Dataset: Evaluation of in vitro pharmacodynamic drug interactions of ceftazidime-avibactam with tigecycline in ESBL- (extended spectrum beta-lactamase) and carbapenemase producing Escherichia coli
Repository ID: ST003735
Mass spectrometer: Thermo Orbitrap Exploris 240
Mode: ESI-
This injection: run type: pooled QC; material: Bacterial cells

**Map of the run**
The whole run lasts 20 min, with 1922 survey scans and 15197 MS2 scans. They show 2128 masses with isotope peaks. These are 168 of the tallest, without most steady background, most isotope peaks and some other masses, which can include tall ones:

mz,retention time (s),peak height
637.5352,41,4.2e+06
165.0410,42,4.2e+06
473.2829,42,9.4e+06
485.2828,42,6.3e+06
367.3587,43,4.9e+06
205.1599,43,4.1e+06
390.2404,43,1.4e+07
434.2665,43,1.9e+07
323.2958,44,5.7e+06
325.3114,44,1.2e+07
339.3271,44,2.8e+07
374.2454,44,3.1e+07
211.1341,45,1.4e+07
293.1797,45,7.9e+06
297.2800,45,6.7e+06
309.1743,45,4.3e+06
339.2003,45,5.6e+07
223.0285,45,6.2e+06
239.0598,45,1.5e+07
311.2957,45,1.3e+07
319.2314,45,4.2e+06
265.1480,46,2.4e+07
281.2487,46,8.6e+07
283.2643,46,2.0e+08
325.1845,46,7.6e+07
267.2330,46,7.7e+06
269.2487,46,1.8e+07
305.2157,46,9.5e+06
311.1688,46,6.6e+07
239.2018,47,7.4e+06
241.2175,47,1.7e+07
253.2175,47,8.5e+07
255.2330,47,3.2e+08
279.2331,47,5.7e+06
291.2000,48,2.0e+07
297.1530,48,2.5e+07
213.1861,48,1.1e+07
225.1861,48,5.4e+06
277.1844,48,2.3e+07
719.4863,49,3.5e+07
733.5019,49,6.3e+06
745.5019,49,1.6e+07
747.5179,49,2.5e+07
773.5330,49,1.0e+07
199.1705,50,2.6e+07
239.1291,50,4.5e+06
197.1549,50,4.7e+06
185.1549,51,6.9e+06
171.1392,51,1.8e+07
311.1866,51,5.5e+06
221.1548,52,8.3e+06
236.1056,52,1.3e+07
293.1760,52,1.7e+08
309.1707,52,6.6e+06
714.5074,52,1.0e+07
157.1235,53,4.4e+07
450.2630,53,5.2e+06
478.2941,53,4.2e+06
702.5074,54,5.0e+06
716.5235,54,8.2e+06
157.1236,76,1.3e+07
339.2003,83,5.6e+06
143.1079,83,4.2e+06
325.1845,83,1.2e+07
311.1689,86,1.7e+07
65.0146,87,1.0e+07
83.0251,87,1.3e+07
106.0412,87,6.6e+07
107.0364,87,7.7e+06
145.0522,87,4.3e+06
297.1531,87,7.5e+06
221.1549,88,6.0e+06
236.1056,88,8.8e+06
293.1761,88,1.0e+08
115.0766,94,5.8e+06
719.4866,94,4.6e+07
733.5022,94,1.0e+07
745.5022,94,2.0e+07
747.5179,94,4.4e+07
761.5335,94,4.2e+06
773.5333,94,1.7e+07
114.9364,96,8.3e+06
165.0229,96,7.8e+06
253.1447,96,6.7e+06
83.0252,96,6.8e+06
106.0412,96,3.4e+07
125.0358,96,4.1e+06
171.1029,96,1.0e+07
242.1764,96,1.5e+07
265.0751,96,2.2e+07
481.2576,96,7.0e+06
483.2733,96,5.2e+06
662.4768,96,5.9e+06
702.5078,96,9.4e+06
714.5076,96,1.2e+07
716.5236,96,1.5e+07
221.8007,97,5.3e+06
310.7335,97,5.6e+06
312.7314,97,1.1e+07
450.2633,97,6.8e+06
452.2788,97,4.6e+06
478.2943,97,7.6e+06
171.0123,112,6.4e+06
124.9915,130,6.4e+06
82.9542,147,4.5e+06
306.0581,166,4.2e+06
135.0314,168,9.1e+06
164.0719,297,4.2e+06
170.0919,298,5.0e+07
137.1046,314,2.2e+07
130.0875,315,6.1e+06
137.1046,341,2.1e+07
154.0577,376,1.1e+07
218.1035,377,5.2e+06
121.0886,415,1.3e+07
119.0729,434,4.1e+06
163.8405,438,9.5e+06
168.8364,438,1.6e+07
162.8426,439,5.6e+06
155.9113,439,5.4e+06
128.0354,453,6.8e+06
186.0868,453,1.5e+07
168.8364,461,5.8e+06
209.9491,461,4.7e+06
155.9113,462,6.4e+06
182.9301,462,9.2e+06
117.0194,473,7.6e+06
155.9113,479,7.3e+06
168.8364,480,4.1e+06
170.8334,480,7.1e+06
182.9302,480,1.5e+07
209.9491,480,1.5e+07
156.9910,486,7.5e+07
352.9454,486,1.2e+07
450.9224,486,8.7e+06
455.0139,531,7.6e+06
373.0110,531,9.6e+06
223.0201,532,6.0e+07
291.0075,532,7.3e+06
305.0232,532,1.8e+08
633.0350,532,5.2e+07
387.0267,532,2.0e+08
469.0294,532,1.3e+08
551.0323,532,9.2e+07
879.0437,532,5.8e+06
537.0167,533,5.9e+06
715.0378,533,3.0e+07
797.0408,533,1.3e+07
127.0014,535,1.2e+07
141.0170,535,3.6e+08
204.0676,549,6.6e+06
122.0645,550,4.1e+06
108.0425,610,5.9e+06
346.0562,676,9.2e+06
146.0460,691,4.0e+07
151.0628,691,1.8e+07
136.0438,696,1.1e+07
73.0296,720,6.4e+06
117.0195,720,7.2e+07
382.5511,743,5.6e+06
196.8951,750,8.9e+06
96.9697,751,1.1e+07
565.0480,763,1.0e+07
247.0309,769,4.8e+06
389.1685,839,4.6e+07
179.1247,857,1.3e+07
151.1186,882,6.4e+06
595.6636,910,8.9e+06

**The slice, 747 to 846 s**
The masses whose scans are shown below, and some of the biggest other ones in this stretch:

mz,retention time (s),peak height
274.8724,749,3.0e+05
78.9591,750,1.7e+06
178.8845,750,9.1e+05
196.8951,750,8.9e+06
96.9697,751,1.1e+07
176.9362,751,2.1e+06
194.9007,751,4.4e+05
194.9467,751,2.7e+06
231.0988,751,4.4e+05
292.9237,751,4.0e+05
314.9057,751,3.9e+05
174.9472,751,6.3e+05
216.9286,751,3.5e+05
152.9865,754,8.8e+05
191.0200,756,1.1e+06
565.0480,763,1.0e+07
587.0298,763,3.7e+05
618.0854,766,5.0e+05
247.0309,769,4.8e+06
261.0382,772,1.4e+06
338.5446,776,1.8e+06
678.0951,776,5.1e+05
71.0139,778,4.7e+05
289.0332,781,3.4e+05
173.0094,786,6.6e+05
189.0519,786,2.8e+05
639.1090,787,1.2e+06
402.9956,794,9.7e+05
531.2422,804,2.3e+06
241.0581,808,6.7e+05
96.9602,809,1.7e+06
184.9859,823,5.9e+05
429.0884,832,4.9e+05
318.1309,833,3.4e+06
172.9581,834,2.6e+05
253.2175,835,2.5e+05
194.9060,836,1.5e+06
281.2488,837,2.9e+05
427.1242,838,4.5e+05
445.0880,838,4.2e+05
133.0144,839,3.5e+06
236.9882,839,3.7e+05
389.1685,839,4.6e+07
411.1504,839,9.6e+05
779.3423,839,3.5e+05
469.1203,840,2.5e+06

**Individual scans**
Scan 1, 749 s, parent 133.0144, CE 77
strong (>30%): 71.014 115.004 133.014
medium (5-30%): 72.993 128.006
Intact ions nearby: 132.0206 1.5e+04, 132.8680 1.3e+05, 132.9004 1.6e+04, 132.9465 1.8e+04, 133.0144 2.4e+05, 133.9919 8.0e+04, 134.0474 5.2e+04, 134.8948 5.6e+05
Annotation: The ion is C4H5O5-. Confidence 1.00.
Assigned peaks: 71.014 = C3H3O2- (CH2O3 lost); 72.993 = C2HO3- (C2H4O2 lost); 115.004 = C4H3O4- (H2O lost); 133.014 = C4H5O5- precursor

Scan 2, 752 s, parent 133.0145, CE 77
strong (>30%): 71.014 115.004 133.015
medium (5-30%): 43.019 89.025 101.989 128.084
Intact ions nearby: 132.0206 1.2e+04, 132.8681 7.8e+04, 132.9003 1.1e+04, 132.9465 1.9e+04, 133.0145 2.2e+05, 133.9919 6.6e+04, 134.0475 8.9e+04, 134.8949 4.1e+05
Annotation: The ion is C4H5O5-. Confidence 1.00.
Assigned peaks: 43.019 = C2H3O- (C2H2O4 lost); 71.014 = C3H3O2- (CH2O3 lost); 89.025 = C3H5O3- (CO2 lost); 115.004 = C4H3O4- (H2O lost); 133.015 = C4H5O5- precursor

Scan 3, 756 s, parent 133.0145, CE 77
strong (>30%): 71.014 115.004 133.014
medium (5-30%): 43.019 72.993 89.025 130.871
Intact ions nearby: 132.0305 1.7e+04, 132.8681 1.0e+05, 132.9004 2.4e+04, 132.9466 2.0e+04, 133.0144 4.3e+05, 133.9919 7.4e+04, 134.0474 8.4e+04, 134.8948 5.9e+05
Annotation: [M-H]-, C4H6O5, C(C(=O)O)C(O)C(=O)O, Malic acid [level 2]. (Hydroxy acids and derivatives).
Assigned peaks: 43.019 = C2H3O- (C2H2O4 lost); 71.014 = C3H3O2- (CH2O3 lost); 72.993 = C2HO3- (C2H4O2 lost); 89.025 = C3H5O3- (CO2 lost); 115.004 = C4H3O4- (H2O lost); 133.014 = C4H5O5- precursor

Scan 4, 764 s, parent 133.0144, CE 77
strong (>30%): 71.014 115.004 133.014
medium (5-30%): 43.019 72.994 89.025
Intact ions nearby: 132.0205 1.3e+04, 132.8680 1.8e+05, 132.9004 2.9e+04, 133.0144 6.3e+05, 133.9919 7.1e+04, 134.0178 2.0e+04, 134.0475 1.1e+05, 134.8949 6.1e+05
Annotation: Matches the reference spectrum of Malic acid. Formula C4H6O5, ion [M-H]-, structure O=C(O)CC(O)C(=O)O. Regioisomers cannot be ruled out by MS2.
Assigned peaks: 43.019 = C2H3O- (C2H2O4 lost); 71.014 = C3H3O2- (CH2O3 lost); 72.994 = C2HO3- (C2H4O2 lost); 89.025 = C3H5O3- (CO2 lost); 115.004 = C4H3O4- (H2O lost); 133.014 = C4H5O5- precursor

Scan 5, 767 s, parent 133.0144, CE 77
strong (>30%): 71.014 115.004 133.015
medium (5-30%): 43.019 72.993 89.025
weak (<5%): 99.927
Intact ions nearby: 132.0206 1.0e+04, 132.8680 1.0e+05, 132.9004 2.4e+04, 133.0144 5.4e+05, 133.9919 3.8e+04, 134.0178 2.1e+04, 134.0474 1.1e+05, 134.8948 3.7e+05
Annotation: Neutral formula C4H6O5 ([M-H]-); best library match Malic acid, SMILES O=C(O)CC(O)C(=O)O.
Assigned peaks: 43.019 = C2H3O- (C2H2O4 lost); 71.014 = C3H3O2- (CH2O3 lost); 72.993 = C2HO3- (C2H4O2 lost); 89.025 = C3H5O3- (CO2 lost); 115.004 = C4H3O4- (H2O lost); 133.015 = C4H5O5- precursor

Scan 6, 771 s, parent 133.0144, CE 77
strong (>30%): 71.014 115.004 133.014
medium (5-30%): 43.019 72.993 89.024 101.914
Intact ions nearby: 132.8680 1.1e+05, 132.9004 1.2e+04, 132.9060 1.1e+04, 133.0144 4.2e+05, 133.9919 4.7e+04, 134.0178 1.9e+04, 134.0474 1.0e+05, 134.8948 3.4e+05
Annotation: Malic acid, C4H6O5, [M-H]-, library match (level 2). SMILES O=C(O)CC(O)C(=O)O Stereochemistry is not determined.
Assigned peaks: 43.019 = C2H3O- (C2H2O4 lost); 71.014 = C3H3O2- (CH2O3 lost); 72.993 = C2HO3- (C2H4O2 lost); 89.024 = C3H5O3- (CO2 lost); 115.004 = C4H3O4- (H2O lost); 133.014 = C4H5O5- precursor

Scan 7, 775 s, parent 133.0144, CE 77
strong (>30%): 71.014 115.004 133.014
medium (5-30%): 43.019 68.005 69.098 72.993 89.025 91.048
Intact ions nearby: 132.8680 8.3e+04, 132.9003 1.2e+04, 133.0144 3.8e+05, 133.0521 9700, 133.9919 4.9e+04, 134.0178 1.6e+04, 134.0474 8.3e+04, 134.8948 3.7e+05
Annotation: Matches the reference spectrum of Malic acid. Formula C4H6O5, ion [M-H]-, structure O=C(O)CC(O)C(=O)O. Class: Hydroxy acids and derivatives.
Assigned peaks: 43.019 = C2H3O- (C2H2O4 lost); 71.014 = C3H3O2- (CH2O3 lost); 72.993 = C2HO3- (C2H4O2 lost); 89.025 = C3H5O3- (CO2 lost); 115.004 = C4H3O4- (H2O lost); 133.014 = C4H5O5- precursor

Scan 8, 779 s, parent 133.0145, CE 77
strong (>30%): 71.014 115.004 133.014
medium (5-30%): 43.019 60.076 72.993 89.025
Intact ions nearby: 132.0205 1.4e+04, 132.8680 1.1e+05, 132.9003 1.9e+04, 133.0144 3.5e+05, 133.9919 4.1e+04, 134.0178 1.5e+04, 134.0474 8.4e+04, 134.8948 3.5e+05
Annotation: Malic acid, C4H6O5, [M-H]-, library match (level 2). SMILES OC(=O)CC(O)C(=O)O. (Organic acids and derivatives > Hydroxy acids and derivatives).
Assigned peaks: 43.019 = C2H3O- (C2H2O4 lost); 71.014 = C3H3O2- (CH2O3 lost); 72.993 = C2HO3- (C2H4O2 lost); 89.025 = C3H5O3- (CO2 lost); 115.004 = C4H3O4- (H2O lost); 133.014 = C4H5O5- precursor

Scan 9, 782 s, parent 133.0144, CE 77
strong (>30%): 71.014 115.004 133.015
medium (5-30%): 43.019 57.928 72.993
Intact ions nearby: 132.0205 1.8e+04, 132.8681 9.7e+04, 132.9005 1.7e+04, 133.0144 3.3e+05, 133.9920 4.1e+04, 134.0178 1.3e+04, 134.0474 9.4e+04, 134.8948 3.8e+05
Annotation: The ion is C4H5O5-. Confidence 1.00.
Assigned peaks: 43.019 = C2H3O- (C2H2O4 lost); 71.014 = C3H3O2- (CH2O3 lost); 72.993 = C2HO3- (C2H4O2 lost); 115.004 = C4H3O4- (H2O lost); 133.015 = C4H5O5- precursor

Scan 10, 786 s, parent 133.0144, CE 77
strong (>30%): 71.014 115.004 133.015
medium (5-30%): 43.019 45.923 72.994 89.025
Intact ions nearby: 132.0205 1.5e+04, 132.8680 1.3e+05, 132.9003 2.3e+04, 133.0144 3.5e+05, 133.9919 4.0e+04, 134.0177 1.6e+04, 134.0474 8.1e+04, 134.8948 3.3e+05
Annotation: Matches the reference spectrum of Malic acid. Formula C4H6O5, ion [M-H]-, structure O=C(O)CC(O)C(=O)O.
Assigned peaks: 43.019 = C2H3O- (C2H2O4 lost); 71.014 = C3H3O2- (CH2O3 lost); 72.994 = C2HO3- (C2H4O2 lost); 89.025 = C3H5O3- (CO2 lost); 115.004 = C4H3O4- (H2O lost); 133.015 = C4H5O5- precursor

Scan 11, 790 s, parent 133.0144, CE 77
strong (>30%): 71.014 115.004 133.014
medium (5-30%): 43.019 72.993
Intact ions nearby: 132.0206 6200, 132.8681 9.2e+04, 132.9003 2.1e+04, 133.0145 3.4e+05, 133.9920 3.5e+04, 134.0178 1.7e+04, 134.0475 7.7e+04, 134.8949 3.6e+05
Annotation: The ion is C4H5O5-. Confidence 1.00. Likely class: Hydroxy acids and derivatives.
Assigned peaks: 43.019 = C2H3O- (C2H2O4 lost); 71.014 = C3H3O2- (CH2O3 lost); 72.993 = C2HO3- (C2H4O2 lost); 115.004 = C4H3O4- (H2O lost); 133.014 = C4H5O5- precursor

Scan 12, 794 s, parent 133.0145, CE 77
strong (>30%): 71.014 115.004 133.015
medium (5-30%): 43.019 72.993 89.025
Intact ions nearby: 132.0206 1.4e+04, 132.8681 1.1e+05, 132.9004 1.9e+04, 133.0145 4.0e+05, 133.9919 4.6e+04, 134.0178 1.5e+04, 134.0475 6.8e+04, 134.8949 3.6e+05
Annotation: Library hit: Malic acid; C4H6O5; [M-H]-; O=C(O)CC(O)C(=O)O.
Assigned peaks: 43.019 = C2H3O- (C2H2O4 lost); 71.014 = C3H3O2- (CH2O3 lost); 72.993 = C2HO3- (C2H4O2 lost); 89.025 = C3H5O3- (CO2 lost); 115.004 = C4H3O4- (H2O lost); 133.015 = C4H5O5- precursor

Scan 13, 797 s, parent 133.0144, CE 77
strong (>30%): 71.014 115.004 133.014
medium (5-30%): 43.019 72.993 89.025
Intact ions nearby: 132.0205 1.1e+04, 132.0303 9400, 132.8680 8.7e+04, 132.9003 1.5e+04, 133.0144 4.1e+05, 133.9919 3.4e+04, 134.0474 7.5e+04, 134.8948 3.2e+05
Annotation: C4H6O5, seen as [M-H]-. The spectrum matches Malic acid, O=C(O)CC(O)C(=O)O (MSI level 2). Belongs to Hydroxy acids and derivatives.
Assigned peaks: 43.019 = C2H3O- (C2H2O4 lost); 71.014 = C3H3O2- (CH2O3 lost); 72.993 = C2HO3- (C2H4O2 lost); 89.025 = C3H5O3- (CO2 lost); 115.004 = C4H3O4- (H2O lost); 133.014 = C4H5O5- precursor

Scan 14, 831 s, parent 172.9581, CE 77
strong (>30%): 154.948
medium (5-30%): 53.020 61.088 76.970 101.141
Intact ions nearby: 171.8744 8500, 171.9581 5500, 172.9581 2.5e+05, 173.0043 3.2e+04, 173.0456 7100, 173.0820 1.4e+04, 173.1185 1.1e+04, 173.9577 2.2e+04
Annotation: Reads as inorganic or metal-containing ion. Confidence 0.65.

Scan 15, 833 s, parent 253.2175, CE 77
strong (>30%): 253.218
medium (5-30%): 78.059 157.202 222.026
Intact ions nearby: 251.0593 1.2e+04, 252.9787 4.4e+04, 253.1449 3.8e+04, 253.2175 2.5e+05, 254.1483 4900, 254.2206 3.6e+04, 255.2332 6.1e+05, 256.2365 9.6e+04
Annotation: The ion is C16H29O2-.

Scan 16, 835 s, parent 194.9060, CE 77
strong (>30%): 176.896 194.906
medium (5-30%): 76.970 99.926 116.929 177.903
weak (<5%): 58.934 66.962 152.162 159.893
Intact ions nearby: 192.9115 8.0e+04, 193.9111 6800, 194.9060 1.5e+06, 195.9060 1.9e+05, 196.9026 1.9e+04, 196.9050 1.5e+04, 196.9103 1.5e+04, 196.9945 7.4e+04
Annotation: Reads as inorganic or metal-containing ion. Confidence 0.80.

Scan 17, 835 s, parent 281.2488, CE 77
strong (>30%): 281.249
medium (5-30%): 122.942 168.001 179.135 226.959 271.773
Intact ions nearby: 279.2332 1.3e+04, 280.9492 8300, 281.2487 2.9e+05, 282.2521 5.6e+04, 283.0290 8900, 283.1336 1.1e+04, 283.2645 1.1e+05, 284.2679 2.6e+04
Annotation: The ion is C18H33O2-.

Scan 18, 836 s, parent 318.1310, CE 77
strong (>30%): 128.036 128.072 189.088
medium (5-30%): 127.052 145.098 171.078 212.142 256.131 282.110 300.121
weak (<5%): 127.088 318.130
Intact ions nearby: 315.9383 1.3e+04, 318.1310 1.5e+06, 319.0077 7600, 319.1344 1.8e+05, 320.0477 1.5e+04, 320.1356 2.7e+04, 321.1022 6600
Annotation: The ion is C12H20N3O7-. Confidence 1.00.
Assigned peaks: 127.052 = C5H7N2O2-; 127.088 = C6H11N2O-; 128.036 = C5H6NO3-; 128.072 = C6H10NO2-; 145.098 = C6H13N2O2-; 171.078 = C7H11N2O3-; 189.088 = C7H13N2O4-; 256.131 = C11H18N3O4- (CH2O3 lost); 282.110 = C12H16N3O5- (2 H2O lost); 300.121 = C12H18N3O6- (H2O lost); 318.130 = C12H20N3O7- precursor

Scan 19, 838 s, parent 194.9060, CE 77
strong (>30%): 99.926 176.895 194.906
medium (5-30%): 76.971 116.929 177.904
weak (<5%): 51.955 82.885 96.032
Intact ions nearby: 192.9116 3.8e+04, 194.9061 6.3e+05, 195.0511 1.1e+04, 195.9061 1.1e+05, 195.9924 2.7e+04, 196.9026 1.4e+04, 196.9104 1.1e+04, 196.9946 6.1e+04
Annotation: Reads as inorganic or metal-containing ion. Confidence 0.80.

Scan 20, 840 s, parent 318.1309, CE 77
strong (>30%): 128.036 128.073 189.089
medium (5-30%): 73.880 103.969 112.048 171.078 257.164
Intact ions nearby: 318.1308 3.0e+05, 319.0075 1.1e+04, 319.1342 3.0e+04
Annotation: The ion is C12H20N3O7-. Confidence 1.00. Likely class: Carboxylic acids and derivatives.
Assigned peaks: 128.036 = C5H6NO3-; 171.078 = C7H11N2O3-; 189.089 = C7H13N2O4-

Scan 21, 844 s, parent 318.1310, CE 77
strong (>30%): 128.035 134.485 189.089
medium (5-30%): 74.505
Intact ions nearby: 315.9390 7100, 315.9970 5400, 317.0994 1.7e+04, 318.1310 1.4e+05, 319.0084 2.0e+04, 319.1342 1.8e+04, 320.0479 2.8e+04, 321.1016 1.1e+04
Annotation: The ion is C12H20N3O7-. This scan alone may not settle the call. Confidence 0.98.
Assigned peaks: 128.035 = C5H6NO3-; 189.089 = C7H13N2O4-

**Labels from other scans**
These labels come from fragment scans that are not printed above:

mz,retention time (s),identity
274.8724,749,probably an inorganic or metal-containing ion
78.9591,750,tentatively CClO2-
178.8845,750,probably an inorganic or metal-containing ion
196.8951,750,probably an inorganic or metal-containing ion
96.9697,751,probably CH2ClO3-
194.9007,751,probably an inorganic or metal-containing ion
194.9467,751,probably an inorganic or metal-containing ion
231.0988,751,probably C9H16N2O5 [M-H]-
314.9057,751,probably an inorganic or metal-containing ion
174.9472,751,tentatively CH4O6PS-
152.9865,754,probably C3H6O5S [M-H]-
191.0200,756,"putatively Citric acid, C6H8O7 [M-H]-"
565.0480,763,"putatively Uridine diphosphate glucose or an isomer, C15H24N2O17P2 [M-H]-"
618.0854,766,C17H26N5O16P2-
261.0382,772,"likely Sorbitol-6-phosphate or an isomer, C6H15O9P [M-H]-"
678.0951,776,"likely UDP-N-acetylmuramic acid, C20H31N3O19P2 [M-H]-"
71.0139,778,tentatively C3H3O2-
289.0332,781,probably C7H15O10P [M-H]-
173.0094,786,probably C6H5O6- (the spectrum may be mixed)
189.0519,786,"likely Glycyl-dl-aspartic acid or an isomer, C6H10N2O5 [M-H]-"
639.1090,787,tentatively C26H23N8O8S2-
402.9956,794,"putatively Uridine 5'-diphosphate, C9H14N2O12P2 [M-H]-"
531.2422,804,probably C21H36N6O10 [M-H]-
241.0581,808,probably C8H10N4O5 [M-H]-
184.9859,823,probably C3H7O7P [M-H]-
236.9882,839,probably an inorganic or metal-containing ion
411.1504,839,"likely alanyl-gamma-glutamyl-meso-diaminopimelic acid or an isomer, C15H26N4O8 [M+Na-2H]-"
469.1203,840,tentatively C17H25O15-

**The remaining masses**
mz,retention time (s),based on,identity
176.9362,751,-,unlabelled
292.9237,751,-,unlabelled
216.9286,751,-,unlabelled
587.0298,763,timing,probably [M+Na-2H]- of the molecule that gives 565.0480 (putatively Uridine diphosphate glucose or an isomer)
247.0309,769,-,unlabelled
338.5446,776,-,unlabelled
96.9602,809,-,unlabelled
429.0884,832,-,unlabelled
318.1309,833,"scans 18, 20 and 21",C12H20N3O7-
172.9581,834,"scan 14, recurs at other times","probably an inorganic or metal-containing ion (perhaps background, or a peak's tail)"
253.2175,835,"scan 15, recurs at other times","probably C16H29O2- (perhaps background, or a peak's tail)"
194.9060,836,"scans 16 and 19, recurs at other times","probably an inorganic or metal-containing ion (perhaps background, or a peak's tail)"
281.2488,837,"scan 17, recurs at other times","probably C18H33O2- (perhaps background, or a peak's tail)"
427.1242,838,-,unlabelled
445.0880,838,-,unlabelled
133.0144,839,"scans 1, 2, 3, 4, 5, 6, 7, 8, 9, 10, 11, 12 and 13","putatively Malic acid, C4H6O5 [M-H]-"
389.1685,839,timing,probably [M-H]- of the molecule that gives 411.1504 (C15H26N4O8)
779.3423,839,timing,probably [2M-H]- of the molecule that gives 411.1504 (C15H26N4O8)

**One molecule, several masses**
- At 763 s, 2 masses probably come from one molecule, putatively Uridine diphosphate glucose or an isomer (C15H24N2O17P2): 565.0480 [M-H]- and 587.0298 [M+Na-2H]-.
- At 839 s, 3 masses probably come from one molecule, likely alanyl-gamma-glutamyl-meso-diaminopimelic acid or an isomer (C15H26N4O8): 411.1504 [M+Na-2H]-, 389.1685 [M-H]- and 779.3423 [2M-H]-.